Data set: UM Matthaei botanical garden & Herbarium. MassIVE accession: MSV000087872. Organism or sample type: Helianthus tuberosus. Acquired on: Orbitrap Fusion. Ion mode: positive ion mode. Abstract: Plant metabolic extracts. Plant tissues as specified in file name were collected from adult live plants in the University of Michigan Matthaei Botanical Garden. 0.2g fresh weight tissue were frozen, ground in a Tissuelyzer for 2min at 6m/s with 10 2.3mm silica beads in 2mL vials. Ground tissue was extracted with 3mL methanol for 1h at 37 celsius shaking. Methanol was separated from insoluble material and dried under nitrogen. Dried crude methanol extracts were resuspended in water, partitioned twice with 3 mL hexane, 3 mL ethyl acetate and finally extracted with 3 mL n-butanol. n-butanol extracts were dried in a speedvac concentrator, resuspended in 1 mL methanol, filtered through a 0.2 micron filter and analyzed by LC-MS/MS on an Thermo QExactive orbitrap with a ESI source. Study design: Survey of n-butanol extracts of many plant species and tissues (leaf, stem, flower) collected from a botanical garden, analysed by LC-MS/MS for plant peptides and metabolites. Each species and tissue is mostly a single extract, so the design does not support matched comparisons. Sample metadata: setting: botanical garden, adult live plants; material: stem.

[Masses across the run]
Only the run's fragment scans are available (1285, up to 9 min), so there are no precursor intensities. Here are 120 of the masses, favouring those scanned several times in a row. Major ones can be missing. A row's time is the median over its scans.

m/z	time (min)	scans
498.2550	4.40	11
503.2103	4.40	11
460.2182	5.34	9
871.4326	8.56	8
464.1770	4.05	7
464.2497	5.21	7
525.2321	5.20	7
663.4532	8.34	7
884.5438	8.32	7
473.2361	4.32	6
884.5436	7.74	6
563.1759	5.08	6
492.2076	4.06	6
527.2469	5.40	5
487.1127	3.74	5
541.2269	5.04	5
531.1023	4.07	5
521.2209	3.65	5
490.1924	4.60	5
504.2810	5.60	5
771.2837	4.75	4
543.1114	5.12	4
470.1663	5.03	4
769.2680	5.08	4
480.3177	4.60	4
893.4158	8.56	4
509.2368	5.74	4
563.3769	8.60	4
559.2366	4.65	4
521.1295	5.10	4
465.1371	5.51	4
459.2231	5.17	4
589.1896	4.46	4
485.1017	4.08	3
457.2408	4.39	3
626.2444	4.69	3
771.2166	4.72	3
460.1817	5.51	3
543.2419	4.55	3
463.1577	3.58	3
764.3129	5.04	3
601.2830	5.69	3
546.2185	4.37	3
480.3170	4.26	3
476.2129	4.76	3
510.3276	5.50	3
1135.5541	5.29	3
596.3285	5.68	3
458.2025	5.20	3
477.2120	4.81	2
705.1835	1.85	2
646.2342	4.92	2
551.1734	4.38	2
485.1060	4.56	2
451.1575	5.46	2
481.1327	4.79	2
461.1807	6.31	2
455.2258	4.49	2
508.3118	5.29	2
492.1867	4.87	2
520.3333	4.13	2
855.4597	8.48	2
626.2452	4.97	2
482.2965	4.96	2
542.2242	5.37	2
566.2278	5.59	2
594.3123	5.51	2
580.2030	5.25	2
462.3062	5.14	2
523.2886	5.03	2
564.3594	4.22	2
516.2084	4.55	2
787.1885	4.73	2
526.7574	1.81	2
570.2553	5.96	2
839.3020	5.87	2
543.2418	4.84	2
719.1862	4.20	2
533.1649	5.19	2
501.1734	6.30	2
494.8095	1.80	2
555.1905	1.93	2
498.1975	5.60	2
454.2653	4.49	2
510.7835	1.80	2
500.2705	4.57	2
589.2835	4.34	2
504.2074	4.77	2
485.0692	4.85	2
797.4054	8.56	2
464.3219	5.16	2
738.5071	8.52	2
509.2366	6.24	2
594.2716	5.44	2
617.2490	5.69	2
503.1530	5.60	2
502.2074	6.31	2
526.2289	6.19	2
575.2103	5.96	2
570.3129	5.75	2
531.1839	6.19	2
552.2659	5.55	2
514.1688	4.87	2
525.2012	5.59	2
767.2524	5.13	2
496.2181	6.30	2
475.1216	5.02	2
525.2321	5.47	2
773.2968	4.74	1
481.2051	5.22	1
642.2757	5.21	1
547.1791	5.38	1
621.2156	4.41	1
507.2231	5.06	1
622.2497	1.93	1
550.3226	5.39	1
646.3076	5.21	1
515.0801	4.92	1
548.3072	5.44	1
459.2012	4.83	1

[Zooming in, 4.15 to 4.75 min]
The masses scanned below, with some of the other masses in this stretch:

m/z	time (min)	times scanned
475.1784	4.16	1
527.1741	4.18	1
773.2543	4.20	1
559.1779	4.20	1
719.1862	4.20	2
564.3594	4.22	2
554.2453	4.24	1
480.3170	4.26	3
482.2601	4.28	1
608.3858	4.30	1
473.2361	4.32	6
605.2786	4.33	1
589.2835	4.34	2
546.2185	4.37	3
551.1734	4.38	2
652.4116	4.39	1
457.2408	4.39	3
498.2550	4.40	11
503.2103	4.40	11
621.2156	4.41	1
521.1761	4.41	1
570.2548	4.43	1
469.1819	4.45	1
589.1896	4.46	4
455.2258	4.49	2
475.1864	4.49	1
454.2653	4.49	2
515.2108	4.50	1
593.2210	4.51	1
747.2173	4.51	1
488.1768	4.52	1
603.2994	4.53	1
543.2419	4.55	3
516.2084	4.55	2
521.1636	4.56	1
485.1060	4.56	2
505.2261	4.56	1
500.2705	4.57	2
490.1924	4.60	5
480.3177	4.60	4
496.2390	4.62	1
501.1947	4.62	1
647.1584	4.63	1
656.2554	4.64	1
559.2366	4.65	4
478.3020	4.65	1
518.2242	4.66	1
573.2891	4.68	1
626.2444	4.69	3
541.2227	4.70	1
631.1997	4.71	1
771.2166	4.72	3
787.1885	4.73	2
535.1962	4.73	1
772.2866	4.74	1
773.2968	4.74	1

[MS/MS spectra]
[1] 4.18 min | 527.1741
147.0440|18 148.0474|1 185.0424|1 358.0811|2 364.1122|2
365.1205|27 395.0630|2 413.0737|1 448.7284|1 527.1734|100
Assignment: Best ion formula, uncertain: C22H32NaO13+.
Possible structures for C22H32O13 [M+Na]+ (probability): C=CCc1cc(OC)c(OC2OC(CO)C(O)C(O)C2O)c(OC2OC(CO)C(O)C(O)C2O)c1: 0.14 | CC=Cc1cc(OC)c(OC2OC(CO)C(O)C(O)C2O)cc1OC1OC(CO)C(O)C(O)C1O: 0.04 | other: 0.82
Annotated peaks: 147.0440: C9H7O2+ | 365.1205: C16H22NaO8+ loss of C6H10O5 | 527.1734: precursor

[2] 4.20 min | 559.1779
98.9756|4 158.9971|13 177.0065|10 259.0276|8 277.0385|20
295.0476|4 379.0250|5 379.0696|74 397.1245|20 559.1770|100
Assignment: Ion formula C26H32NaO12+; adduct and structure open. This scan alone may not settle the call.

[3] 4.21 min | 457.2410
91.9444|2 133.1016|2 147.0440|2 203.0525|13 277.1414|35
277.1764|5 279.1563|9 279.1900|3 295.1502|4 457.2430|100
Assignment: Ion C21H38NaO9+, likely [M+Na]+ of C21H38O9; structure open. This scan alone may not settle the call.
Annotated peaks: 133.1016: C10H13+ | 147.0440: C9H7O2+ | 203.0525: C6H12NaO6+ | 277.1414: C14H22NaO4+ loss of C7H16O5 | 279.1563: C14H24NaO4+ loss of C7H14O5 | 457.2430: precursor

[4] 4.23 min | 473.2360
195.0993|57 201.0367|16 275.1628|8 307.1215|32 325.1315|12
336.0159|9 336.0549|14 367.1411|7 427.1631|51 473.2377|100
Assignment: Ion formula C21H38NaO10+; adduct and structure open. This scan alone may not settle the call.

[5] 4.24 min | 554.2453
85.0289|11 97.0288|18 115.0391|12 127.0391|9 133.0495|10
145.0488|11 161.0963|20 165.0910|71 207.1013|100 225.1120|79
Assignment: Ion C23H40NO14+, likely [M+NH4]+ of C23H36O14; structure open.
Annotated peaks: 85.0289: C4H5O2+ | 97.0288: C5H5O2+ | 115.0391: C5H7O3+ | 127.0391: C6H7O3+ | 133.0495: C5H9O4+ | 161.0963: C11H13O+ | 165.0910: C10H13O2+ | 207.1013: C12H15O3+ | 225.1120: C12H17O4+

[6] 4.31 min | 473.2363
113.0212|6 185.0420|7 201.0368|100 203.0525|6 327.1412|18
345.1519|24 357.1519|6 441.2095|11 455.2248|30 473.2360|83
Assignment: Ion C21H38NaO10+, likely [M+Na]+ of C21H38O10; structure open.
Annotated peaks: 113.0212: C3H6NaO3+ | 185.0420: C6H10NaO5+ | 201.0368: C6H10NaO6+ | 203.0525: C6H12NaO6+ | 327.1412: C14H24NaO7+ loss of C7H14O3 | 345.1519: C14H26NaO8+ loss of C7H12O2 | 357.1519: C15H26NaO8+ loss of C6H12O2 | 441.2095: C20H34NaO9+ loss of CH4O | 455.2248: C21H36NaO9+ loss of H2O | 473.2360: precursor

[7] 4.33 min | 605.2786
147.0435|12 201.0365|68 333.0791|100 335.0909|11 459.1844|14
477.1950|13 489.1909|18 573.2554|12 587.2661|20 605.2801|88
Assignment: Best ion formula, uncertain: C26H46NaO14+. This ion alone may not settle the call.
Annotated peaks: 147.0435: C9H7O2+ | 201.0365: C6H10NaO6+ | 333.0791: C11H18NaO10+ | 459.1844: C19H32NaO11+ loss of C7H14O3 | 477.1950: C19H34NaO12+ loss of C7H12O2 | 573.2554: C25H42NaO13+ loss of CH4O | 587.2661: C26H44NaO13+ loss of H2O | 605.2801: precursor

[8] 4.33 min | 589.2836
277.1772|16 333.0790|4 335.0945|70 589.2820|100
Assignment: Ion C26H46NaO13+, likely [M+Na]+ of C26H46O13; structure open.
Annotated peaks: 277.1772: C15H26NaO3+ | 333.0790: C11H18NaO10+ | 335.0945: C11H20NaO10+ | 589.2820: precursor

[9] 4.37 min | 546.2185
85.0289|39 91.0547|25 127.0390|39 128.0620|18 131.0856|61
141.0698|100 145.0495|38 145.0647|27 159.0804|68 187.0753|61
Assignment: Ion C24H36NO13+, likely [M+NH4]+ of C24H32O13; structure open.
Annotated peaks: 85.0289: C4H5O2+ | 91.0547: C7H7+ | 127.0390: C6H7O3+ | 128.0620: C10H8+• | 131.0856: C10H11+ | 141.0698: C11H9+ | 145.0495: C6H9O4+ | 145.0647: C10H9O+ | 159.0804: C11H11O+ | 187.0753: C12H11O2+

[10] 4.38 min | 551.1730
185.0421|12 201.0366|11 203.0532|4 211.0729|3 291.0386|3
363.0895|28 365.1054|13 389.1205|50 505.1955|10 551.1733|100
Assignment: Elutes with scan 9, and together they fit one molecule, C24H32O13, as [M+NH4]+ there and [M+Na]+ here. That would make the ion C24H32NaO13+.
Annotated peaks: 185.0421: C6H10NaO5+ | 201.0366: C6H10NaO6+ | 203.0532: C6H12NaO6+ | 211.0729: C12H12NaO2+ | 363.0895: C12H20NaO11+ loss of C12H12O2 | 365.1054: C12H22NaO11+ loss of C12H10O2 | 389.1205: C18H22NaO8+ loss of C6H10O5 | 551.1733: precursor

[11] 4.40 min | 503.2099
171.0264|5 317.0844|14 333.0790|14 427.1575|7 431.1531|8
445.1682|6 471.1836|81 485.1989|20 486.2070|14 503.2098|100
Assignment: Ion C21H36NaO12+, likely [M+Na]+ of C21H36O12; structure open. This scan alone may not settle the call.
Annotated peaks: 171.0264: C5H8NaO5+ | 317.0844: C11H18NaO9+ loss of C10H18O3 | 333.0790: C11H18NaO10+ loss of C10H18O2 | 427.1575: C18H28NaO10+ loss of C3H8O2 | 431.1531: C17H28NaO11+ loss of C4H8O | 445.1682: C18H30NaO11+ loss of C3H6O | 471.1836: C20H32NaO11+ loss of CH4O | 485.1989: C21H34NaO11+ loss of H2O | 486.2070: C21H35NaO11+• | 503.2098: precursor

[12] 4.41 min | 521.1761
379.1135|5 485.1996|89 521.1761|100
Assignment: Best ion formula, uncertain: C24H29N2O11+. This scan alone may not settle the call.

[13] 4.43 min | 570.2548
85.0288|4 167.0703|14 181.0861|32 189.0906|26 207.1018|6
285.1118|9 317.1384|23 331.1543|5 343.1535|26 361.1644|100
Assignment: [M+NH4]+ of C27H36O12; a weak lead is COc1cc(C2Oc3c(OC)cc(CCCO)cc3C2COC2OC(CO)C(O)C(O)C2O)cc(OC)c1O or something close to it.
Annotated peaks: 85.0288: C4H5O2+ | 167.0703: C9H11O3+ | 181.0861: C10H13O3+ | 189.0906: C12H13O2+ | 207.1018: C12H15O3+ | 285.1118: C17H17O4+ | 317.1384: C18H21O5+ | 331.1543: C19H23O5+ | 343.1535: C20H23O5+ | 361.1644: C20H25O6+

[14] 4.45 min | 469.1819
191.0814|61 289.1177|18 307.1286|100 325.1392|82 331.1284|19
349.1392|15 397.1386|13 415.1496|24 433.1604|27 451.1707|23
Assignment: Best ion formula, uncertain: C21H29N2O10+.
Annotated peaks: 191.0814: C10H11N2O2+ | 289.1177: C15H17N2O4+ loss of C6H12O6 | 307.1286: C15H19N2O5+ loss of C6H10O5 | 325.1392: C15H21N2O6+ loss of C6H8O4 | 331.1284: C17H19N2O5+ loss of C4H10O5 | 349.1392: C17H21N2O6+ loss of C4H8O4 | 397.1386: C21H21N2O6+ | 415.1496: C21H23N2O7+ loss of 3 H2O | 433.1604: C21H25N2O8+ loss of 2 H2O | 451.1707: C21H27N2O9+ loss of H2O

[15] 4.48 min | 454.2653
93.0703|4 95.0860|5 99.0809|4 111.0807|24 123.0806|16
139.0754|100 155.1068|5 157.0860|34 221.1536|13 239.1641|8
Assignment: Ion C20H40NO10+, likely [M+NH4]+ of C20H36O10; structure open.
Annotated peaks: 95.0860: C7H11+ | 111.0807: C7H11O+ | 123.0806: C8H11O+ | 139.0754: C8H11O2+ | 155.1068: C9H15O2+ | 157.0860: C8H13O3+ | 221.1536: C14H21O2+ | 239.1641: C14H23O3+

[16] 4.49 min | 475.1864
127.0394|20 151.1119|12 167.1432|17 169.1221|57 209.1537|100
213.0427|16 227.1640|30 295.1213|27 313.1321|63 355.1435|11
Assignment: Best ion formula, uncertain: C27H27N2O6+.
Annotated peaks: 127.0394: C6H7O3+ | 151.1119: C10H15O+ | 167.1432: C11H19O+ | 169.1221: C10H17O2+ | 213.0427: C12H7NO3+• | 295.1213: C18H17NO3+• | 313.1321: C18H19NO4+• | 355.1435: C23H19N2O2+ loss of C4H8O4

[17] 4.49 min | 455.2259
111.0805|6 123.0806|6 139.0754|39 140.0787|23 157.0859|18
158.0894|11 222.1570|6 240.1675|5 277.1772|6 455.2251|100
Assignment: Ion C21H36NaO9+, likely [M+Na]+ of C21H36O9; structure open. This scan alone may not settle the call.
Annotated peaks: 111.0805: C7H11O+ | 123.0806: C8H11O+ | 139.0754: C8H11O2+ | 157.0859: C8H13O3+ | 277.1772: C15H26NaO3+ loss of C6H10O6 | 455.2251: precursor

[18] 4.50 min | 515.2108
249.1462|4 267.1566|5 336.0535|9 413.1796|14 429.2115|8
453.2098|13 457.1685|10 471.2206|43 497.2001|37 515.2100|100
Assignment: Ion C22H36NaO12+, likely [M+Na]+ of C22H36O12; structure open.
Annotated peaks: 249.1462: C13H22NaO3+ | 267.1566: C13H24NaO4+ | 429.2115: C19H34NaO9+ loss of C3H2O3 | 453.2098: C21H34NaO9+ loss of CH2O3 | 457.1685: C19H30NaO11+ loss of C3H6O | 471.2206: C21H36NaO10+ loss of CO2 | 497.2001: C22H34NaO11+ loss of H2O | 515.2100: precursor

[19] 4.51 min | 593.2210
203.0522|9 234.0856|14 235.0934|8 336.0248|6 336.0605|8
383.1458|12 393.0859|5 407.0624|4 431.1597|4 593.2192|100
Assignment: Ion formula C27H38NaO13+; adduct and structure open. This scan alone may not settle the call.

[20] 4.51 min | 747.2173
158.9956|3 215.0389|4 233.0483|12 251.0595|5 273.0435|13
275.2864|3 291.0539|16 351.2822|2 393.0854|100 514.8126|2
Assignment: Formula candidates: C22H44N4O22P+, score 0.11. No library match.

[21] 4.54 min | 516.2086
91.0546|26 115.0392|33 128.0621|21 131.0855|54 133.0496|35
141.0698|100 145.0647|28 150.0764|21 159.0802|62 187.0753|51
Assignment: Ion formula C23H34NO12+; adduct and structure open.
Annotated peaks: 91.0546: C7H7+ | 115.0392: C5H7O3+ | 128.0621: C10H8+• | 131.0855: C10H11+ | 133.0496: C5H9O4+ | 141.0698: C11H9+ | 145.0647: C10H9O+ | 150.0764: C5H12NO4+ | 159.0802: C11H11O+ | 187.0753: C12H11O2+

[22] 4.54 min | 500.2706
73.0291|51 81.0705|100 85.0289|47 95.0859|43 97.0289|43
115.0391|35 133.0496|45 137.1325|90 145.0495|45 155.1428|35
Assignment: Ion C21H42NO12+, likely [M+NH4]+ of C21H38O12; structure open.
Annotated peaks: 73.0291: C3H5O2+ | 81.0705: C6H9+ | 85.0289: C4H5O2+ | 95.0859: C7H11+ | 97.0289: C5H5O2+ | 115.0391: C5H7O3+ | 133.0496: C5H9O4+ | 137.1325: C10H17+ | 145.0495: C6H9O4+ | 155.1428: C10H19O+

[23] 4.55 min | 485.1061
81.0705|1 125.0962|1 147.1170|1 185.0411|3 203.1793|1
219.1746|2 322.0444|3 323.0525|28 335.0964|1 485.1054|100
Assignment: Ion C22H22NaO11+, likely [M+Na]+ of C22H22O11; structure open.
Possible structures for C22H22O11 [M+Na]+ (probability): Tectoridin, COc1c(OC2OC(CO)C(O)C(O)C2O)cc2occ(-c3ccc(O)cc3)c(=O)c2c1O: 0.12 | Homoplantaginin, COc1c(OC2OC(CO)C(O)C(O)C2O)cc2oc(-c3ccc(O)cc3)cc(=O)c2c1O: 0.10 | COc1cc(O)c2c(=O)c(-c3ccc(O)cc3OC3OC(CO)C(O)C(O)C3O)coc2c1: 0.05 | other: 0.73
Annotated peaks: 81.0705: C6H9+ | 322.0444: C16H11NaO6+• | 323.0525: C16H12NaO6+ loss of C6H10O5 | 485.1054: precursor

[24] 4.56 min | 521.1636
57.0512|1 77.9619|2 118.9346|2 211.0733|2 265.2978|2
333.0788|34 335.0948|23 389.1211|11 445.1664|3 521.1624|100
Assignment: Best ion formula, uncertain: C23H30NaO12+.
Annotated peaks: 211.0733: C12H12NaO2+ | 333.0788: C11H18NaO10+ loss of C12H12O2 | 335.0948: C11H20NaO10+ loss of C12H10O2 | 389.1211: C18H22NaO8+ loss of C5H8O4 | 521.1624: precursor

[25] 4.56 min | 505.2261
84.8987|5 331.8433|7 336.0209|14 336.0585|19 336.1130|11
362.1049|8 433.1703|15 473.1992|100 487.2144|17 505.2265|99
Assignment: Appears at about the same time as scan 22, and together they fit one molecule, C21H38O12, as [M+NH4]+ there and [M+Na]+ here. The ion is then C21H38NaO12+.
Annotated peaks: 473.1992: C20H34NaO11+ loss of CH4O | 487.2144: C21H36NaO11+ loss of H2O | 505.2265: precursor

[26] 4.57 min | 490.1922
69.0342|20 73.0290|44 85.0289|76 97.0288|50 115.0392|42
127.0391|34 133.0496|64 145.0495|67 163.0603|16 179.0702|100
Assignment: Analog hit: Gaultherin | COC(=O)c1ccccc1OC1OC(COC2OCC(O)C(O)C2O)C(O)C(O)C1O | [M+NH4]+ | delta +26.0157 | +C2H2. That gives C21H28O12 ([M+NH4]+). Suggests C2H2 more (two carbons and a double bond). Treat the relationship as a lead only.
Annotated peaks: 69.0342: C4H5O+ | 73.0290: C3H5O2+ | 85.0289: C4H5O2+ | 97.0288: C5H5O2+ | 115.0392: C5H7O3+ | 127.0391: C6H7O3+ | 133.0496: C5H9O4+ | 145.0495: C6H9O4+ | 163.0603: C6H11O5+ | 179.0702: C10H11O3+

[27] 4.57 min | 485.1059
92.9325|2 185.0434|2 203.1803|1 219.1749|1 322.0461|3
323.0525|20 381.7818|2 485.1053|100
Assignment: Ion C22H22NaO11+, likely [M+Na]+ of C22H22O11; structure open.
Possible structures for C22H22O11 [M+Na]+ (probability): Tectoridin, COc1c(OC2OC(CO)C(O)C(O)C2O)cc2occ(-c3ccc(O)cc3)c(=O)c2c1O: 0.12 | Homoplantaginin, COc1c(OC2OC(CO)C(O)C(O)C2O)cc2oc(-c3ccc(O)cc3)cc(=O)c2c1O: 0.10 | COc1cc(O)c2c(=O)c(-c3ccc(O)cc3OC3OC(CO)C(O)C(O)C3O)coc2c1: 0.05 | other: 0.73
Annotated peaks: 185.0434: C6H10NaO5+ | 322.0461: C16H11NaO6+• | 323.0525: C16H12NaO6+ loss of C6H10O5 | 485.1053: precursor

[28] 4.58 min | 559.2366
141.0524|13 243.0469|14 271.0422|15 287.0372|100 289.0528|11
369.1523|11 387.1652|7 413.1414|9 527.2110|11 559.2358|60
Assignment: Best ion formula, uncertain: C24H40NaO13+.
Annotated peaks: 141.0524: C5H10NaO3+ | 243.0469: C8H12NaO7+ | 271.0422: C9H12NaO8+ | 287.0372: C9H12NaO9+ | 289.0528: C9H14NaO9+ | 369.1523: C16H26NaO8+ loss of C8H14O5 | 413.1414: C17H26NaO10+ loss of C7H14O3 | 527.2110: C23H36NaO12+ loss of CH4O | 559.2358: precursor

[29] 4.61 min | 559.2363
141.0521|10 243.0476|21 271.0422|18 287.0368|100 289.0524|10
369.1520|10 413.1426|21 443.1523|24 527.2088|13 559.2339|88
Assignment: Formula candidates: C28H33F2N4O6+, score 0.10. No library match.

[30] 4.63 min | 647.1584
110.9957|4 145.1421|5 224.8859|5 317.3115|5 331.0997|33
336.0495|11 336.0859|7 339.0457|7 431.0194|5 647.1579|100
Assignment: Likely COc1cc(-c2oc3cc(O)cc(O)c3c(=O)c2OCC2OC(OC3OC(C)C(O)C(O)C3O)C(O)C(O)C2O)ccc1O or a close isomer (C28H32O16, [M+Na]+). Likely class: Flavonoids.
Possible structures for C28H32O16 [M+Na]+ (probability): COc1cc(-c2oc3cc(O)cc(O)c3c(=O)c2OCC2OC(OC3OC(C)C(O)C(O)C3O)C(O)C(O)C2O)ccc1O: 0.20 | isorhamnetin-3-O-rutinoside, COc1cc(-c2oc3cc(O)cc(O)c3c(=O)c2OC2OC(COC3OC(C)C(O)C(O)C3O)C(O)C(O)C2O)ccc1O: 0.12 | COc1cc(-c2oc3cc(OC4OC(COC5OC(C)C(O)C(O)C5O)C(O)C(O)C4O)cc(O)c3c(=O)c2O)ccc1O: 0.07 | COc1cc(-c2oc3cc(O)cc(O)c3c(=O)c2OC2OC(CO)C(OC3OC(C)C(O)C(O)C3O)C(O)C2O)ccc1O: 0.07 | COc1cc(-c2oc3cc(O)cc(O)c3c(=O)c2O)ccc1OC1OC(CO)C(O)C(O)C1OC1OC(C)C(O)C(O)C1O: 0.05 | other: 0.49
Annotated peaks: 331.0997: C12H20NaO9+ | 336.0495: C15H12O9+• | 336.0859: C16H16O8+• | 647.1579: precursor

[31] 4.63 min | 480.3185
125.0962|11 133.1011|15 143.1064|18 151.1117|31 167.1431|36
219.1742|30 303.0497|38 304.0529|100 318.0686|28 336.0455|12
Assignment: Best ion formula, uncertain: C23H46NO9+. This ion alone may not settle the call. Much of the strong signal is not assigned to this ion.

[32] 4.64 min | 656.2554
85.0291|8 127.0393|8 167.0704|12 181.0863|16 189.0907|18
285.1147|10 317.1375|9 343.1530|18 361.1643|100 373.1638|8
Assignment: Ion C30H42NO15+, likely [M+NH4]+ of C30H38O15; structure open. Likely class: 2-arylbenzofuran flavonoids.
Possible structures for C30H38O15 [M+NH4]+ (probability): COc1cc(C2Oc3c(OC)cc(CCCO)cc3C2COC2OC(COC(=O)CC(=O)O)C(O)C(O)C2O)cc(OC)c1O (in silico): 0.12 | other: 0.88
Annotated peaks: 85.0291: C4H5O2+ | 127.0393: C6H7O3+ | 167.0704: C9H11O3+ | 181.0863: C10H13O3+ | 189.0907: C12H13O2+ | 317.1375: C18H21O5+ | 361.1643: C20H25O6+ | 373.1638: C21H25O6+

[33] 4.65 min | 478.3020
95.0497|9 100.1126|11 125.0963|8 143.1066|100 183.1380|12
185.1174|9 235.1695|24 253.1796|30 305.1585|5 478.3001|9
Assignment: Formula candidates: C23H44NO9+, score 0.59. If C23H44NO9+: assigned product ions: 253.1796 C15H25O3+, 235.1695 C15H23O2+, 185.1174 C10H17O3+, 183.1380 C11H19O2+, 143.1066 C8H15O2+, 125.0963 C8H13O+, 95.0497 C6H7O+. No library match.

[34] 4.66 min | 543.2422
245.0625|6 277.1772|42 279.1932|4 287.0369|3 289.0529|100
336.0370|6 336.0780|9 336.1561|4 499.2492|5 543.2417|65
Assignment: Ion C24H40NaO12+, likely [M+Na]+ of C24H40O12; structure open. This scan alone may not settle the call.
Annotated peaks: 277.1772: C15H26NaO3+ | 289.0529: C9H14NaO9+ | 543.2417: precursor

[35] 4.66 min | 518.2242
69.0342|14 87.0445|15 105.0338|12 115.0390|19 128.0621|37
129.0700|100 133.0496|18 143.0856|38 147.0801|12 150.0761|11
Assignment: Formula candidates: C23H36NO12+, score 0.74; C24H40NO7S2+, score 0.08. Top candidate: [M+NH4]+ of C23H32O12. If C23H36NO12+: fragments: 150.0761 C5H12NO4+, 147.0801 C10H11O+, 143.0856 C11H11+, 133.0496 C5H9O4+, 129.0700 C10H9+, 115.0390 C5H7O3+, 105.0338 C7H5O+, 87.0445 C4H7O2+, 69.0342 C4H5O+. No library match.

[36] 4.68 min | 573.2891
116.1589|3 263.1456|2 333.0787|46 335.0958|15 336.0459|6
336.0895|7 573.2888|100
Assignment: Best ion formula, uncertain: C26H46NaO12+.
Annotated peaks: 333.0787: C11H18NaO10+ | 335.0958: C11H20NaO10+ | 573.2888: precursor

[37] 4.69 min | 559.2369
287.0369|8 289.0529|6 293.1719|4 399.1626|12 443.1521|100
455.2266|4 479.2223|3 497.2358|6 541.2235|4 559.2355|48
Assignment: Best ion formula, uncertain: C26H39O13+. This scan alone may not settle the call.

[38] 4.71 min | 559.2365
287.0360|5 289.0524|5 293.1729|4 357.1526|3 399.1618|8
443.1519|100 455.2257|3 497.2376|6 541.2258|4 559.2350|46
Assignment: Best ion formula, uncertain: C26H39O13+. This scan alone may not settle the call.

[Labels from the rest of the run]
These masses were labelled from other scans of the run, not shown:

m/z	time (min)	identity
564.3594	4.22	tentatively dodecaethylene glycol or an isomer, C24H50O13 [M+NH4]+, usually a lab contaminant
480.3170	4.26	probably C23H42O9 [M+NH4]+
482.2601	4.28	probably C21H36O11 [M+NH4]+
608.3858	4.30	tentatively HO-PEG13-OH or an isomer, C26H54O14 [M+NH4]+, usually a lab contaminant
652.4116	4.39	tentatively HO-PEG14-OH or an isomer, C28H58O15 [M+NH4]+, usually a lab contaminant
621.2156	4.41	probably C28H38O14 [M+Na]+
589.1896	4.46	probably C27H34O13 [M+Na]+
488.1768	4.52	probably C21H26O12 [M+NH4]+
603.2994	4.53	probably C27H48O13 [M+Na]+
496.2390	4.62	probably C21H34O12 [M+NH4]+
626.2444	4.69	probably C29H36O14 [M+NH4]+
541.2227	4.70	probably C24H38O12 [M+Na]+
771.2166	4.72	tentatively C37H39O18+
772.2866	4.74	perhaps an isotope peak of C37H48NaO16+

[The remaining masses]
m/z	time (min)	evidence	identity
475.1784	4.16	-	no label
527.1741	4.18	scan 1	tentatively C22H32NaO13+
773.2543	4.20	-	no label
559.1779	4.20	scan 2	probably C26H32NaO12+
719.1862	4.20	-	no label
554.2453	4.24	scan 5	probably C23H36O14 [M+NH4]+
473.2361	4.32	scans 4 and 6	probably C21H38O10 [M+Na]+
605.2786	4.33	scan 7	tentatively C26H46NaO14+
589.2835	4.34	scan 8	probably C26H46O13 [M+Na]+
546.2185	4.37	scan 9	probably C24H32O13 [M+NH4]+
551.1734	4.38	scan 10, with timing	probably [M+Na]+ of the molecule that gives 546.2185 (C24H32O13)
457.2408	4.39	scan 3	probably C21H38O9 [M+Na]+
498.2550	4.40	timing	probably [M+NH4]+ of the molecule that gives 503.2103 (C21H36O12)
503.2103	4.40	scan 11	probably C21H36O12 [M+Na]+
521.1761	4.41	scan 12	tentatively C24H29N2O11+
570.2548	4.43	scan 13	tentatively COc1cc(C2Oc3c(OC)cc(CCCO)cc3C2COC2OC(CO)C(O)C(O)C2O)cc(OC)c1O or an isomer, C27H36O12 [M+NH4]+
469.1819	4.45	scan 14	tentatively C21H29N2O10+
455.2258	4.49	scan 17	probably C21H36O9 [M+Na]+
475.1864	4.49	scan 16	tentatively C27H27N2O6+
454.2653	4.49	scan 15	probably C20H36O10 [M+NH4]+
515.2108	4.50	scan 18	probably C22H36O12 [M+Na]+
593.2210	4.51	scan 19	probably C27H38NaO13+
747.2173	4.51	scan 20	no label
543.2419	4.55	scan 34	probably C24H40O12 [M+Na]+
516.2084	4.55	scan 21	C23H34NO12+
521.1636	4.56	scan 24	tentatively C23H30NaO12+
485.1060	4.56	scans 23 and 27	probably C22H22O11 [M+Na]+
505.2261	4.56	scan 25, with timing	probably [M+Na]+ of the molecule that gives 500.2705 (C21H38O12)
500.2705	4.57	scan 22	probably C21H38O12 [M+NH4]+
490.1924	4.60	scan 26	probably C21H28O12 [M+NH4]+
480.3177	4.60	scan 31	tentatively C23H46NO9+ (the spectrum may be mixed)
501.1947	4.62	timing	probably [M+Na]+ of the molecule that gives 496.2390 (C21H34O12)
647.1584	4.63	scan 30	likely COc1cc(-c2oc3cc(O)cc(O)c3c(=O)c2OCC2OC(OC3OC(C)C(O)C(O)C3O)C(O)C(O)C2O)ccc1O or an isomer, C28H32O16 [M+Na]+
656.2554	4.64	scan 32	probably C30H38O15 [M+NH4]+
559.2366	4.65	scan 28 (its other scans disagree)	tentatively C24H40NaO13+
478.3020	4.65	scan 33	no label
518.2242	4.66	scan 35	no label
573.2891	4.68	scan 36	tentatively C26H46NaO12+
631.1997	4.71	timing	probably [M+Na]+ of the molecule that gives 626.2444 (C29H36O14)
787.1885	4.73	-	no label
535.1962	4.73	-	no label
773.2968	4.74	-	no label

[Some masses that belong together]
- At 4.37 min, 2 masses probably come from one molecule, C24H32O13: 546.2185 [M+NH4]+ and 551.1734 [M+Na]+.
- At 4.40 min, 2 masses probably come from one molecule, C21H36O12: 503.2103 [M+Na]+ and 498.2550 [M+NH4]+.
- At 4.57 min, 2 masses probably come from one molecule, C21H38O12: 500.2705 [M+NH4]+ and 505.2261 [M+Na]+.
- At 4.62 min, 2 masses probably come from one molecule, C21H34O12: 496.2390 [M+NH4]+ and 501.1947 [M+Na]+.
- At 4.69 min, 2 masses probably come from one molecule, C29H36O14: 626.2444 [M+NH4]+ and 631.1997 [M+Na]+.